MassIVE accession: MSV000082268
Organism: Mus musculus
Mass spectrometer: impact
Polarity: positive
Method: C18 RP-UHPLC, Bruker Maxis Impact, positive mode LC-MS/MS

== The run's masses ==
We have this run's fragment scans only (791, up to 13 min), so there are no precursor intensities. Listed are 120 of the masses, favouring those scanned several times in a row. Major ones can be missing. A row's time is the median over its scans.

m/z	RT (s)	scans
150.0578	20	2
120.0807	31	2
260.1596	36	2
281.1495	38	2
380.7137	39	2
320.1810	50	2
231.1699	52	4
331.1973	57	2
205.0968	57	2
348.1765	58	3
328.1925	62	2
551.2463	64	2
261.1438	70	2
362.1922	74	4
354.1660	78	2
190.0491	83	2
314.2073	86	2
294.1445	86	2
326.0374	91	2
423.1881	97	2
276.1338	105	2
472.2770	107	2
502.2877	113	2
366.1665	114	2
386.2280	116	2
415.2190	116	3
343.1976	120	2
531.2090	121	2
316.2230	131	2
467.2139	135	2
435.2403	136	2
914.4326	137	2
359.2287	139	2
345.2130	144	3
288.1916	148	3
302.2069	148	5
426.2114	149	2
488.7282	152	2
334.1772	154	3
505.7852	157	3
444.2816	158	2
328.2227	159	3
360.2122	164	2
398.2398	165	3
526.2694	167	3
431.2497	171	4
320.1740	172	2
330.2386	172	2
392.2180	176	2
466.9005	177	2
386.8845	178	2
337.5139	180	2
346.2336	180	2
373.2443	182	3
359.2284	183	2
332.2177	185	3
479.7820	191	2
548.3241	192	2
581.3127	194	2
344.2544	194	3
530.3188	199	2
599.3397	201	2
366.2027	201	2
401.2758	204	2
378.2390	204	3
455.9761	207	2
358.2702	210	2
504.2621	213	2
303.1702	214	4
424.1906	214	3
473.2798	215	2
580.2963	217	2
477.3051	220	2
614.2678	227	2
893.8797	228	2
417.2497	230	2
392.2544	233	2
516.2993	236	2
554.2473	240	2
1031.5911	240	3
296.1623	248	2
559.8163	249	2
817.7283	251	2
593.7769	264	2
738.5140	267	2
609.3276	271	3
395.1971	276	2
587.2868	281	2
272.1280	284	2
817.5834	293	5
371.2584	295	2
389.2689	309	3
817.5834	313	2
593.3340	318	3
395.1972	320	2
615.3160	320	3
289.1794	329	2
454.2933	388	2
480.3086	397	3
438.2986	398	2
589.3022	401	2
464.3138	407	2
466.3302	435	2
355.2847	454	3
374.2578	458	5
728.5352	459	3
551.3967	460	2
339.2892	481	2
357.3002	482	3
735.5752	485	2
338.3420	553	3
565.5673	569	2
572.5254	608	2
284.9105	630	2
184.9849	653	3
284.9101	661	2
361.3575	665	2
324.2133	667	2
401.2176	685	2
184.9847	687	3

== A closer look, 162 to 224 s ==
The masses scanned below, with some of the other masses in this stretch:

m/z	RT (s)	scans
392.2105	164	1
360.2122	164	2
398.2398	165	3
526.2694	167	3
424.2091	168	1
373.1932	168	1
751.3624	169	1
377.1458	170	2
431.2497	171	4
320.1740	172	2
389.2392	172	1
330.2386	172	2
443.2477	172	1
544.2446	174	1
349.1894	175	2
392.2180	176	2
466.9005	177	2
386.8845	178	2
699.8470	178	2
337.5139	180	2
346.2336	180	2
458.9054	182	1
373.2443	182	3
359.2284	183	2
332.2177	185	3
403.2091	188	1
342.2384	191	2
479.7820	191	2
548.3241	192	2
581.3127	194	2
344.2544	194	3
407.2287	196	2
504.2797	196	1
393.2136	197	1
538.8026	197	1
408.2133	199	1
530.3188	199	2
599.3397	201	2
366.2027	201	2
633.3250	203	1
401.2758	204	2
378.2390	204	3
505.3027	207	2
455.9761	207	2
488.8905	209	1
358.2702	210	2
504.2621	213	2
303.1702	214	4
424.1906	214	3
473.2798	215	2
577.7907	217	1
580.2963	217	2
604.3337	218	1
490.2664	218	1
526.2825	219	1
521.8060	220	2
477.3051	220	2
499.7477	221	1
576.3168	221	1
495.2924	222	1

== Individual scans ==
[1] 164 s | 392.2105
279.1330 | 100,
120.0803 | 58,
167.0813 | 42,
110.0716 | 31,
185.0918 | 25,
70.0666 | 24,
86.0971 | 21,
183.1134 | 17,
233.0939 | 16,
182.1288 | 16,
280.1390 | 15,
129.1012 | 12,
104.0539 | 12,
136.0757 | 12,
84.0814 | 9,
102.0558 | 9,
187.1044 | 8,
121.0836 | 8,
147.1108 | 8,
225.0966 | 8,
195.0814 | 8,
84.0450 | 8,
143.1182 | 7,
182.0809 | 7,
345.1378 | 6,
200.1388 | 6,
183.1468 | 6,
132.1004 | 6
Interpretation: By mass alone: 167.0813 C8H11N2O2+, 143.1182 C7H15N2O+, 136.0757 C8H10NO+. Formula: undetermined. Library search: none.

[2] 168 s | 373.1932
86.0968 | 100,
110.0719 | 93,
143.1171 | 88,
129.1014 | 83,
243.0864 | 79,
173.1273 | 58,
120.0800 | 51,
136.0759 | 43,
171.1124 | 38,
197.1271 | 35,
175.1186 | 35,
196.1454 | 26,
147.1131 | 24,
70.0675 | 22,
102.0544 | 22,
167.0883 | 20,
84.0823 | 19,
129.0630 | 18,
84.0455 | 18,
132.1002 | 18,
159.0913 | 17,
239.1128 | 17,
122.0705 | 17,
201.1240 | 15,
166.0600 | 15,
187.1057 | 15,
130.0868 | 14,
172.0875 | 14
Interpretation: By mass alone: 171.1124 C8H15N2O2+, 159.0913 C10H11N2+, 136.0759 C8H10NO+, 122.0705 C6H8N3+, 102.0544 C4H8NO2+, 86.0968 C5H12N+. Formula: undetermined. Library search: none.

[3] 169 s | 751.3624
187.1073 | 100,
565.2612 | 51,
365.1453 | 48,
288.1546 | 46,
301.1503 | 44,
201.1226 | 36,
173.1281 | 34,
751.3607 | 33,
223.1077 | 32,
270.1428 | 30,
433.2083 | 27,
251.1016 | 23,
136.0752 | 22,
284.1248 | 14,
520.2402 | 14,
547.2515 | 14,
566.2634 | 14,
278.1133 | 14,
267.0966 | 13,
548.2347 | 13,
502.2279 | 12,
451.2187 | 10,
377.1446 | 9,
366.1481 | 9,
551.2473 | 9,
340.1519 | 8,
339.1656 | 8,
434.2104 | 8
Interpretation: By mass alone: 173.1281 C8H17N2O2+, 136.0752 C8H10NO+. Formula: undetermined. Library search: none.

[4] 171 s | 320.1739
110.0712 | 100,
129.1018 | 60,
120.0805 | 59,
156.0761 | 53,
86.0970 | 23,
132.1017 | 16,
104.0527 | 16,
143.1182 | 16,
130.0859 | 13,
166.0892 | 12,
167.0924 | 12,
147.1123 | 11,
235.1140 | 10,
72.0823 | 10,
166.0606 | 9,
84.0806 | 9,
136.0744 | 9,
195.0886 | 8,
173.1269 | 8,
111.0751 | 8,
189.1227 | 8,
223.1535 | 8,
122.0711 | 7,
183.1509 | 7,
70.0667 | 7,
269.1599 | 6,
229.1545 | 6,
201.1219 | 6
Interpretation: By mass alone: 156.0761 C6H10N3O2+, 147.1123 C6H15N2O2+, 143.1182 C7H15N2O+, 132.1017 C6H14NO2+, 130.0859 C6H12NO2+, 129.1018 C6H13N2O+, 122.0711 C6H8N3+, 110.0712 C5H8N3+, 84.0806 C5H10N+. Formula: undetermined. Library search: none.

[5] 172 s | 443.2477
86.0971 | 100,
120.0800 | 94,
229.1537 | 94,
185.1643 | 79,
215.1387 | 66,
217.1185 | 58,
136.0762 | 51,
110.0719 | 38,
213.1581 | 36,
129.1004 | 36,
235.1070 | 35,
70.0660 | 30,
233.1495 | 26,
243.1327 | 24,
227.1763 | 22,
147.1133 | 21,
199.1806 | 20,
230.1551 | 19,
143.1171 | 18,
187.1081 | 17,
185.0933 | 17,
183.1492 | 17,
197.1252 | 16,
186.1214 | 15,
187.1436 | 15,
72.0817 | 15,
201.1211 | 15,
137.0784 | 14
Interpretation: Likely formula C20H34N4O7 ([M+H]+, ion C20H35N4O7+). A better scan would help confirm this.
Peak formulas, by exact mass: 243.1327 C11H19N2O4+ | 235.1070 C12H15N2O3+ | 233.1495 C10H21N2O4+ | 229.1537 C11H21N2O3+ | 217.1185 C9H17N2O4+ | 215.1387 C10H19N2O3+ | 199.1806 C11H23N2O+ | 187.1436 C9H19N2O2+ | 187.1081 C8H15N2O3+ | 185.1643 C10H21N2O+ | 183.1492 C10H19N2O+ | 147.1133 C6H15N2O2+ | 143.1171 C7H15N2O+ | 136.0762 C8H10NO+ | 110.0719 C5H8N3+ | 86.0971 C5H12N+

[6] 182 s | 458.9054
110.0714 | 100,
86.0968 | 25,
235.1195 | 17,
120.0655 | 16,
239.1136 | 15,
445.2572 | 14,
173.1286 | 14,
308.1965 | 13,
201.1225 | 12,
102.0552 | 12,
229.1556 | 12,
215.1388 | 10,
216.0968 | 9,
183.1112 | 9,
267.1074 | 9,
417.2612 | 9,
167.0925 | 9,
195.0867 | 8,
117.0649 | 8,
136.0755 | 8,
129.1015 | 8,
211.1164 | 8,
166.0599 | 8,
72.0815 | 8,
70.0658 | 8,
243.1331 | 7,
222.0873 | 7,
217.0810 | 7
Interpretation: By mass alone: 173.1286 C8H17N2O2+, 167.0925 C7H11N4O+, 136.0755 C8H10NO+, 102.0552 C4H8NO2+, 86.0968 C5H12N+. Formula: undetermined. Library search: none.

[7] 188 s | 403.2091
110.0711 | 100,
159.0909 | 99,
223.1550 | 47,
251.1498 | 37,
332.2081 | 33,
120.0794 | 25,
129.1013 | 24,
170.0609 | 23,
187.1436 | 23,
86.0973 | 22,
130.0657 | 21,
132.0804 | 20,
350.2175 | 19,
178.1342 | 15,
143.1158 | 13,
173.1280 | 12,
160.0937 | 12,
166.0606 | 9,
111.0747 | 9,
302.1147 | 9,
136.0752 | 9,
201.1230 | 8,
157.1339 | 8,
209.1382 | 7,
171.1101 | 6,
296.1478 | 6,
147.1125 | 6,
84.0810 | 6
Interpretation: By mass alone: 173.1280 C8H17N2O2+, 159.0909 C10H11N2+, 157.1339 C8H17N2O+, 147.1125 C6H15N2O2+, 132.0804 C9H10N+, 110.0711 C5H8N3+, 84.0810 C5H10N+. Formula: undetermined. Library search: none.

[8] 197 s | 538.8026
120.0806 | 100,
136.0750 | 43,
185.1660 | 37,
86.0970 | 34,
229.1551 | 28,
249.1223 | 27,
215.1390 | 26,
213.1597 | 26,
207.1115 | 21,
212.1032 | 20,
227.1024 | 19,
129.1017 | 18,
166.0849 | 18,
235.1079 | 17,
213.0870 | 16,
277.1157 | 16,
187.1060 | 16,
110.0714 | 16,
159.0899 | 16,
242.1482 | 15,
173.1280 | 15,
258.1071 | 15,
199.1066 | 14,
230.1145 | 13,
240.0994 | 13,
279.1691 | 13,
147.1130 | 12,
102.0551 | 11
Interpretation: By mass alone: 173.1280 C8H17N2O2+, 147.1130 C6H15N2O2+, 102.0551 C4H8NO2+, 86.0970 C5H12N+. Formula: undetermined. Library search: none.

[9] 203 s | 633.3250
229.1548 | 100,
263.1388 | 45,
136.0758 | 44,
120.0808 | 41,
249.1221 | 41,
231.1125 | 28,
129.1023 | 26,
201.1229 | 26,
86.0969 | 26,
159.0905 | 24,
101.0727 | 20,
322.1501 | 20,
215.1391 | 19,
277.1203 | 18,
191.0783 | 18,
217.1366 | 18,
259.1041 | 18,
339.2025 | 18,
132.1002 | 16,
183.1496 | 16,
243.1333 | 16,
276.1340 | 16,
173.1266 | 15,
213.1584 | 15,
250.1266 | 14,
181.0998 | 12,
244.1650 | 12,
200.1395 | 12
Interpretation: Ion formula probably C30H45N6O9+.
Peak formulas, by exact mass: 339.2025 C16H27N4O4+ | 276.1340 C14H18N3O3+ | 263.1388 C14H19N2O3+ | 259.1041 C9H15N4O5+ | 249.1221 C13H17N2O3+ | 244.1650 C11H22N3O3+ | 243.1333 C11H19N2O4+ | 231.1125 C13H15N2O2+ | 229.1548 C11H21N2O3+ | 215.1391 C10H19N2O3+ | 201.1229 C9H17N2O3+ | 200.1395 C9H18N3O2+ | 183.1496 C10H19N2O+ | 181.0998 C14H13+ | 159.0905 C10H11N2+ | 136.0758 C8H10NO+ | 129.1023 C6H13N2O+ | 86.0969 C5H12N+

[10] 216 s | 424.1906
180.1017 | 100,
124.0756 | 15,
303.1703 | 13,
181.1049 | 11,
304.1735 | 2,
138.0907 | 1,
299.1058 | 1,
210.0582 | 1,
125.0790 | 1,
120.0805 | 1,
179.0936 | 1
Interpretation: By mass alone: 124.0756 C7H10NO+. Candidate ion formulas, none certain: C20H30N3O5S+ 0.48. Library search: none.

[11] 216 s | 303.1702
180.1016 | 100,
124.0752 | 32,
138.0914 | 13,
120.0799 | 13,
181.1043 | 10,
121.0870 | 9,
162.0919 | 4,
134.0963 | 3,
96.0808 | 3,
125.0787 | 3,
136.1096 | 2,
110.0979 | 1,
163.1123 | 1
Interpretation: Ion formula probably C17H23N2O3+.
Peak formulas, by exact mass: 180.1016 C10H14NO2+ (loss of C7H9NO) | 138.0914 C8H12NO+ (loss of C9H11NO2) | 124.0752 C7H10NO+ (loss of C10H13NO2)

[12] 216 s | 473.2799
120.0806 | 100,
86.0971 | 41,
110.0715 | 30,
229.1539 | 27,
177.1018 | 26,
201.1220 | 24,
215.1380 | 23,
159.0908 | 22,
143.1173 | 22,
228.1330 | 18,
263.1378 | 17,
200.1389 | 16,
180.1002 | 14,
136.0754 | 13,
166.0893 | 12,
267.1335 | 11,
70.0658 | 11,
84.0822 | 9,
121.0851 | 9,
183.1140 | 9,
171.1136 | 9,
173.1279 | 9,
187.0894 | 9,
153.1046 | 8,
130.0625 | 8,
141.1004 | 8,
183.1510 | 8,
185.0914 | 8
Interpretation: Likely formula C22H40N4O5S ([M+H]+, ion C22H41N4O5S+). A better scan would help confirm this.
Peak formulas, by exact mass: 267.1335 C13H19N2O4+ | 263.1378 C14H19N2O3+ | 229.1539 C11H21N2O3+ | 228.1330 C10H18N3O3+ | 215.1380 C10H19N2O3+ | 200.1389 C9H18N3O2+ | 187.0894 C8H15N2OS+ | 185.0914 C8H13N2O3+ | 180.1002 C8H12N4O+• | 177.1018 C10H13N2O+ | 173.1279 C8H17N2O2+ | 166.0893 C6H16NO2S+ | 159.0908 C10H11N2+ | 143.1173 C7H15N2O+ | 136.0754 C8H10NO+ | 110.0715 C5H8N3+ | 86.0971 C5H12N+ | 70.0658 C4H8N+

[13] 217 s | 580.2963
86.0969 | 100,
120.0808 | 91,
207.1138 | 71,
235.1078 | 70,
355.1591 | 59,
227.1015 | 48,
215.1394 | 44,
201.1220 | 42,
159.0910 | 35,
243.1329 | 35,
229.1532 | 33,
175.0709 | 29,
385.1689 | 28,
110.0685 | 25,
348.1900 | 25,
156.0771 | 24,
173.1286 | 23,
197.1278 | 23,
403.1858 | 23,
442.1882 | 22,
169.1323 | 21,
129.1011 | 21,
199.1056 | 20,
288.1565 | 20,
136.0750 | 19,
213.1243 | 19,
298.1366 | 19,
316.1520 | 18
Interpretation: By mass alone: 159.0910 C10H11N2+, 86.0969 C5H12N+. Formula: undetermined. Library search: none.

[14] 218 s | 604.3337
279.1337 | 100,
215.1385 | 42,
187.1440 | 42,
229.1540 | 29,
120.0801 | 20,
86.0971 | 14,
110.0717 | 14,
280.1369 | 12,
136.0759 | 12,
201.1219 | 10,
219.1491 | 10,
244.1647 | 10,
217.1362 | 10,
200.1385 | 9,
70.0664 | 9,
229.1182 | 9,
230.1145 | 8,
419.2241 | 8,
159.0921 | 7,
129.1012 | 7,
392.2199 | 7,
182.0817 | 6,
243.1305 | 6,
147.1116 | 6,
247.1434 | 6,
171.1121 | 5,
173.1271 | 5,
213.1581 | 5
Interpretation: Ion formula probably C30H46N5O8+.
Peak formulas, by exact mass: 279.1337 C14H19N2O4+ | 247.1434 C14H19N2O2+ | 244.1647 C11H22N3O3+ | 243.1305 C6H19N4O6+ | 229.1540 C11H21N2O3+ | 229.1182 C10H17N2O4+ | 219.1491 C13H19N2O+ | 215.1385 C10H19N2O3+ | 200.1385 C9H18N3O2+ | 187.1440 C9H19N2O2+ | 182.0817 C9H12NO3+ | 171.1121 C8H15N2O2+ | 159.0921 C10H11N2+ | 136.0759 C8H10NO+ | 129.1012 C6H13N2O+ | 110.0717 C5H8N3+ | 86.0971 C5H12N+

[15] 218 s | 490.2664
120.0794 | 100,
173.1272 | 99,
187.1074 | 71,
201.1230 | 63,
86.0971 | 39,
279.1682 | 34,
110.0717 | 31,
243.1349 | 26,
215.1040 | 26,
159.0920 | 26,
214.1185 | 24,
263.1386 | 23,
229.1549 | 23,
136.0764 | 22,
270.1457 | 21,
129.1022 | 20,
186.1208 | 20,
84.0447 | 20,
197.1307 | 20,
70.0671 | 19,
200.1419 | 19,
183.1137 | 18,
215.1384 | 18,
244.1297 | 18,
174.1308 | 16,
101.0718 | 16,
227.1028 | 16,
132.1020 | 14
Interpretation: Likely formula C24H35N5O6 ([M+H]+, ion C24H36N5O6+). A better scan would help confirm this.
Peak formulas, by exact mass: 270.1457 C14H22O5+• | 263.1386 C14H19N2O3+ | 244.1297 C10H18N3O4+ | 229.1549 C11H21N2O3+ | 227.1028 C10H15N2O4+ | 215.1384 C10H19N2O3+ | 215.1040 C12H13N3O+• | 214.1185 C9H16N3O3+ | 201.1230 C9H17N2O3+ | 187.1074 C8H15N2O3+ | 173.1272 C8H17N2O2+ | 159.0920 C10H11N2+ | 136.0764 C8H10NO+ | 132.1020 C6H14NO2+ | 129.1022 C6H13N2O+ | 110.0717 C5H8N3+ | 86.0971 C5H12N+ | 84.0447 C4H6NO+

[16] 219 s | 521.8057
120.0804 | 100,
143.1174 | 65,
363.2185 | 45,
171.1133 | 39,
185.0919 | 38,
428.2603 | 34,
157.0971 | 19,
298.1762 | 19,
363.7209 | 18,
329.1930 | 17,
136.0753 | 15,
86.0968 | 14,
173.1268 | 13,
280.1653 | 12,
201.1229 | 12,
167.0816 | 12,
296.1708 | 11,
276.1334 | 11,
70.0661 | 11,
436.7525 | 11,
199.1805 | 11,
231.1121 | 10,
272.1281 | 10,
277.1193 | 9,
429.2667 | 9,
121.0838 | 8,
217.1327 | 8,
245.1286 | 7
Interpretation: By mass alone: 167.0816 C8H11N2O2+, 157.0971 C7H13N2O2+, 136.0753 C8H10NO+, 86.0968 C5H12N+. Formula: undetermined. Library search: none.

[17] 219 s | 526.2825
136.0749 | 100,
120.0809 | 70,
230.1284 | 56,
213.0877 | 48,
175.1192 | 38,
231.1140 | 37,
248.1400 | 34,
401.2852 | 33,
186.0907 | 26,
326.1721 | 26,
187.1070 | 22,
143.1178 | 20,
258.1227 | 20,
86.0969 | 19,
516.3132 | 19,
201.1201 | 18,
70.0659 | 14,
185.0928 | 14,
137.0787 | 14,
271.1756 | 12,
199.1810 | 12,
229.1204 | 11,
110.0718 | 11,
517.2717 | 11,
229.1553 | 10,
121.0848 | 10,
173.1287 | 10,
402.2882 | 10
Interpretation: By mass alone: 143.1178 C7H15N2O+, 86.0969 C5H12N+. Formula: undetermined. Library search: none.

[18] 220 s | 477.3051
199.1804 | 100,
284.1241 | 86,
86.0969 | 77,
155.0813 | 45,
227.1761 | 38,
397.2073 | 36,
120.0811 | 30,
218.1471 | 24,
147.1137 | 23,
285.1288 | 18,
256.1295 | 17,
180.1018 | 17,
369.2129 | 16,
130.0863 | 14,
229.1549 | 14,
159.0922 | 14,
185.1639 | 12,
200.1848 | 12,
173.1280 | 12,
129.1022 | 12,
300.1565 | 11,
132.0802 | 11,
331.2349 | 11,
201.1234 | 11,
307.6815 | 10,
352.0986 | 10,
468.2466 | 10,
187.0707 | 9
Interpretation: Likely formula C23H42N4O5 ([M+Na]+, ion C23H42N4NaO5+). This ion alone may not settle the call.
Peak formulas, by exact mass: 300.1565 C16H23NNaO3+ (loss of C7H19N3O2) | 284.1241 C12H18N3O5+ (loss of C11H24NNa) | 201.1234 C9H17N2O3+ | 199.1804 C11H23N2O+ | 187.0707 C7H11N2O4+ | 185.1639 C10H21N2O+ | 180.1018 C10H14NO2+ | 173.1280 C8H17N2O2+ | 159.0922 C10H11N2+ | 155.0813 C7H11N2O2+ | 132.0802 C9H10N+ | 130.0863 C6H12NO2+ | 129.1022 C6H13N2O+ | 86.0969 C5H12N+

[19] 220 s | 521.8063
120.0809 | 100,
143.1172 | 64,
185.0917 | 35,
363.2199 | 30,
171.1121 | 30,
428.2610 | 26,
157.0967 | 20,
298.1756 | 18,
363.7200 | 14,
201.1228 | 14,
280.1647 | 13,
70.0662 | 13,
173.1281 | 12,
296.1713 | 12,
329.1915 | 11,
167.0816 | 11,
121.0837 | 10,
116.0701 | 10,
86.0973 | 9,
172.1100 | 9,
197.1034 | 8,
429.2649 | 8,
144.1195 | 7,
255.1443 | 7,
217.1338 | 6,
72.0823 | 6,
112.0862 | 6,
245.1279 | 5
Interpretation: By mass alone: 173.1281 C8H17N2O2+, 167.0816 C8H11N2O2+, 157.0967 C7H13N2O2+, 116.0701 C5H10NO2+, 112.0862 C5H10N3+. Formula: undetermined. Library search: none.

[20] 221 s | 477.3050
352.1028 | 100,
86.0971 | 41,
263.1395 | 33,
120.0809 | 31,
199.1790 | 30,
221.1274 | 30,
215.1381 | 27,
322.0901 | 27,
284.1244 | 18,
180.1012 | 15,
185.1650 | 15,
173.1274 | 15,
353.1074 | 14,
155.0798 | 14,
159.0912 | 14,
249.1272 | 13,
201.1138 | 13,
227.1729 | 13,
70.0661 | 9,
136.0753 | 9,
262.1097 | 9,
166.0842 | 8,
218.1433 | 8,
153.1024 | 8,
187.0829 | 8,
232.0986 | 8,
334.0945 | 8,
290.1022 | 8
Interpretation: Likely formula C23H42N4O5 ([M+Na]+, ion C23H42N4NaO5+). Class: Polypeptides. This ion alone may not settle the call.
Peak formulas, by exact mass: 284.1244 C12H18N3O5+ (loss of C11H24NNa) | 263.1395 C14H19N2O3+ | 249.1272 C18H17O+ | 227.1729 C10H24N2NaO2+ | 221.1274 C12H17N2O2+ | 215.1381 C10H19N2O3+ | 201.1138 C11H13N4+ | 185.1650 C10H21N2O+ | 180.1012 C10H14NO2+ | 173.1274 C8H17N2O2+ | 166.0842 C7H13NNaO2+ | 159.0912 C10H11N2+ | 153.1024 C8H13N2O+ | 136.0753 C8H10NO+ | 86.0971 C5H12N+

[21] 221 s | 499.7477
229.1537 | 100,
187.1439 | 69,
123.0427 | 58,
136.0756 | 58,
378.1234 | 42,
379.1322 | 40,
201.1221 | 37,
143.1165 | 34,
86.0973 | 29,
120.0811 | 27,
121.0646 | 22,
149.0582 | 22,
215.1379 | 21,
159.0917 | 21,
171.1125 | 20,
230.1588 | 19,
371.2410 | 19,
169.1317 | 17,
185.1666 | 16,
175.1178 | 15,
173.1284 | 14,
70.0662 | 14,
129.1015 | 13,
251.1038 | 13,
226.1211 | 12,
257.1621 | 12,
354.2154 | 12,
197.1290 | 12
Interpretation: By mass alone: 173.1284 C8H17N2O2+, 171.1125 C8H15N2O2+, 159.0917 C10H11N2+, 136.0756 C8H10NO+, 121.0646 C8H9O+. Formula: undetermined. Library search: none.

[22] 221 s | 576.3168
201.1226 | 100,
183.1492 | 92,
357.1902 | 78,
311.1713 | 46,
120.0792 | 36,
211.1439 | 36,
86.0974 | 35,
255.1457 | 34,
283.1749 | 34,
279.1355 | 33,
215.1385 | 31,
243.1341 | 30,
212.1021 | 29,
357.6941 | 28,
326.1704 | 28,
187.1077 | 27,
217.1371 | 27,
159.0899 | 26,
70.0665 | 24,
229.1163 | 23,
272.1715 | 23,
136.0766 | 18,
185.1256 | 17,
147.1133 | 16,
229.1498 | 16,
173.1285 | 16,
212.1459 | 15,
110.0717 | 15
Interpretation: By mass alone: 173.1285 C8H17N2O2+. Candidate ion formulas, none certain: C32H42N5O5+ 0.12. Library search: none.

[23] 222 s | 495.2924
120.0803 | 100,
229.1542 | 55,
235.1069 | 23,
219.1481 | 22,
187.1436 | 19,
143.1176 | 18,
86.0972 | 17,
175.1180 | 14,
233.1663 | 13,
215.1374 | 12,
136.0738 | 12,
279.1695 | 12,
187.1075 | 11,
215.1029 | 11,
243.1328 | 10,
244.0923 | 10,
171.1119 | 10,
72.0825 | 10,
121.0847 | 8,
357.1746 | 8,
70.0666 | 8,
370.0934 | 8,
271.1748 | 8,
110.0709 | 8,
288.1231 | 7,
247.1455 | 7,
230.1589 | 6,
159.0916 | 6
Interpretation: By mass alone: 159.0916 C10H11N2+, 143.1176 C7H15N2O+, 110.0709 C5H8N3+. Formula: undetermined. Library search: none.

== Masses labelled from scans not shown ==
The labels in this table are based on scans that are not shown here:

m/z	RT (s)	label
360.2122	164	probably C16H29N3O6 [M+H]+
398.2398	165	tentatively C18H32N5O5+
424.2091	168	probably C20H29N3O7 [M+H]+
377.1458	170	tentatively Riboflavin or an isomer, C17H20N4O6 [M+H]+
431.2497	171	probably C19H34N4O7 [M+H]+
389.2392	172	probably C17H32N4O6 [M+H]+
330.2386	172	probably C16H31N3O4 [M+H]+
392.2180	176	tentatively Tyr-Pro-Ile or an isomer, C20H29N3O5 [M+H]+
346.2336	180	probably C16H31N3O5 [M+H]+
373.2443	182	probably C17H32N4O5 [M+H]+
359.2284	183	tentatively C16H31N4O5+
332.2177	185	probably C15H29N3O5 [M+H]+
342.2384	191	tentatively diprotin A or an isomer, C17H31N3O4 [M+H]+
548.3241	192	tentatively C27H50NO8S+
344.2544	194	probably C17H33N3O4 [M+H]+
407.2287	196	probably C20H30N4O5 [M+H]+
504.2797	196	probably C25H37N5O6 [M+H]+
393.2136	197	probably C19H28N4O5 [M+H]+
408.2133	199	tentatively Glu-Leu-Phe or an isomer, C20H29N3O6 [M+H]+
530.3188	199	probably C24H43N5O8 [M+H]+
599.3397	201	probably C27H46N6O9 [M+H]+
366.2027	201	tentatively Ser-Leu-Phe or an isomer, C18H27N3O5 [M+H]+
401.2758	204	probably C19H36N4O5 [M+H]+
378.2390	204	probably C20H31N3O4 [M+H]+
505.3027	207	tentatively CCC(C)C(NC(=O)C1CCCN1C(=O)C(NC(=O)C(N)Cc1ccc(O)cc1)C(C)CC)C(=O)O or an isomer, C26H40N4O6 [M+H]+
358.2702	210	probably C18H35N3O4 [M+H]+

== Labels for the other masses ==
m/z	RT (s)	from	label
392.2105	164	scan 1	no label
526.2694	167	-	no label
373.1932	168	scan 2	no label
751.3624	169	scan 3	no label
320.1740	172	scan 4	no label
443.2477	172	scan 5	probably C20H34N4O7 [M+H]+
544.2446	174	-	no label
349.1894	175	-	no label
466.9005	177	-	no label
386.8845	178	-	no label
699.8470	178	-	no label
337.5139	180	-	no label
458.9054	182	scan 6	no label
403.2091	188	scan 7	no label
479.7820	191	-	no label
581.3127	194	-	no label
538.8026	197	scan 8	no label
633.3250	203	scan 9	tentatively C30H45N6O9+
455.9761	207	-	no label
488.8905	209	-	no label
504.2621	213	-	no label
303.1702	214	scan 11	tentatively C17H23N2O3+
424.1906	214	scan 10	no label
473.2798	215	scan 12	probably C22H40N4O5S [M+H]+
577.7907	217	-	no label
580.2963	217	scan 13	no label
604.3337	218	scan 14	tentatively C30H46N5O8+
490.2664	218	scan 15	probably C24H35N5O6 [M+H]+
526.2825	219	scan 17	no label
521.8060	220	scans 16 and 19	no label
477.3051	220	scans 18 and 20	probably C23H42N4O5 [M+Na]+
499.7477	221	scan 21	no label
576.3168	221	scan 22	no label
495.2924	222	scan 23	no label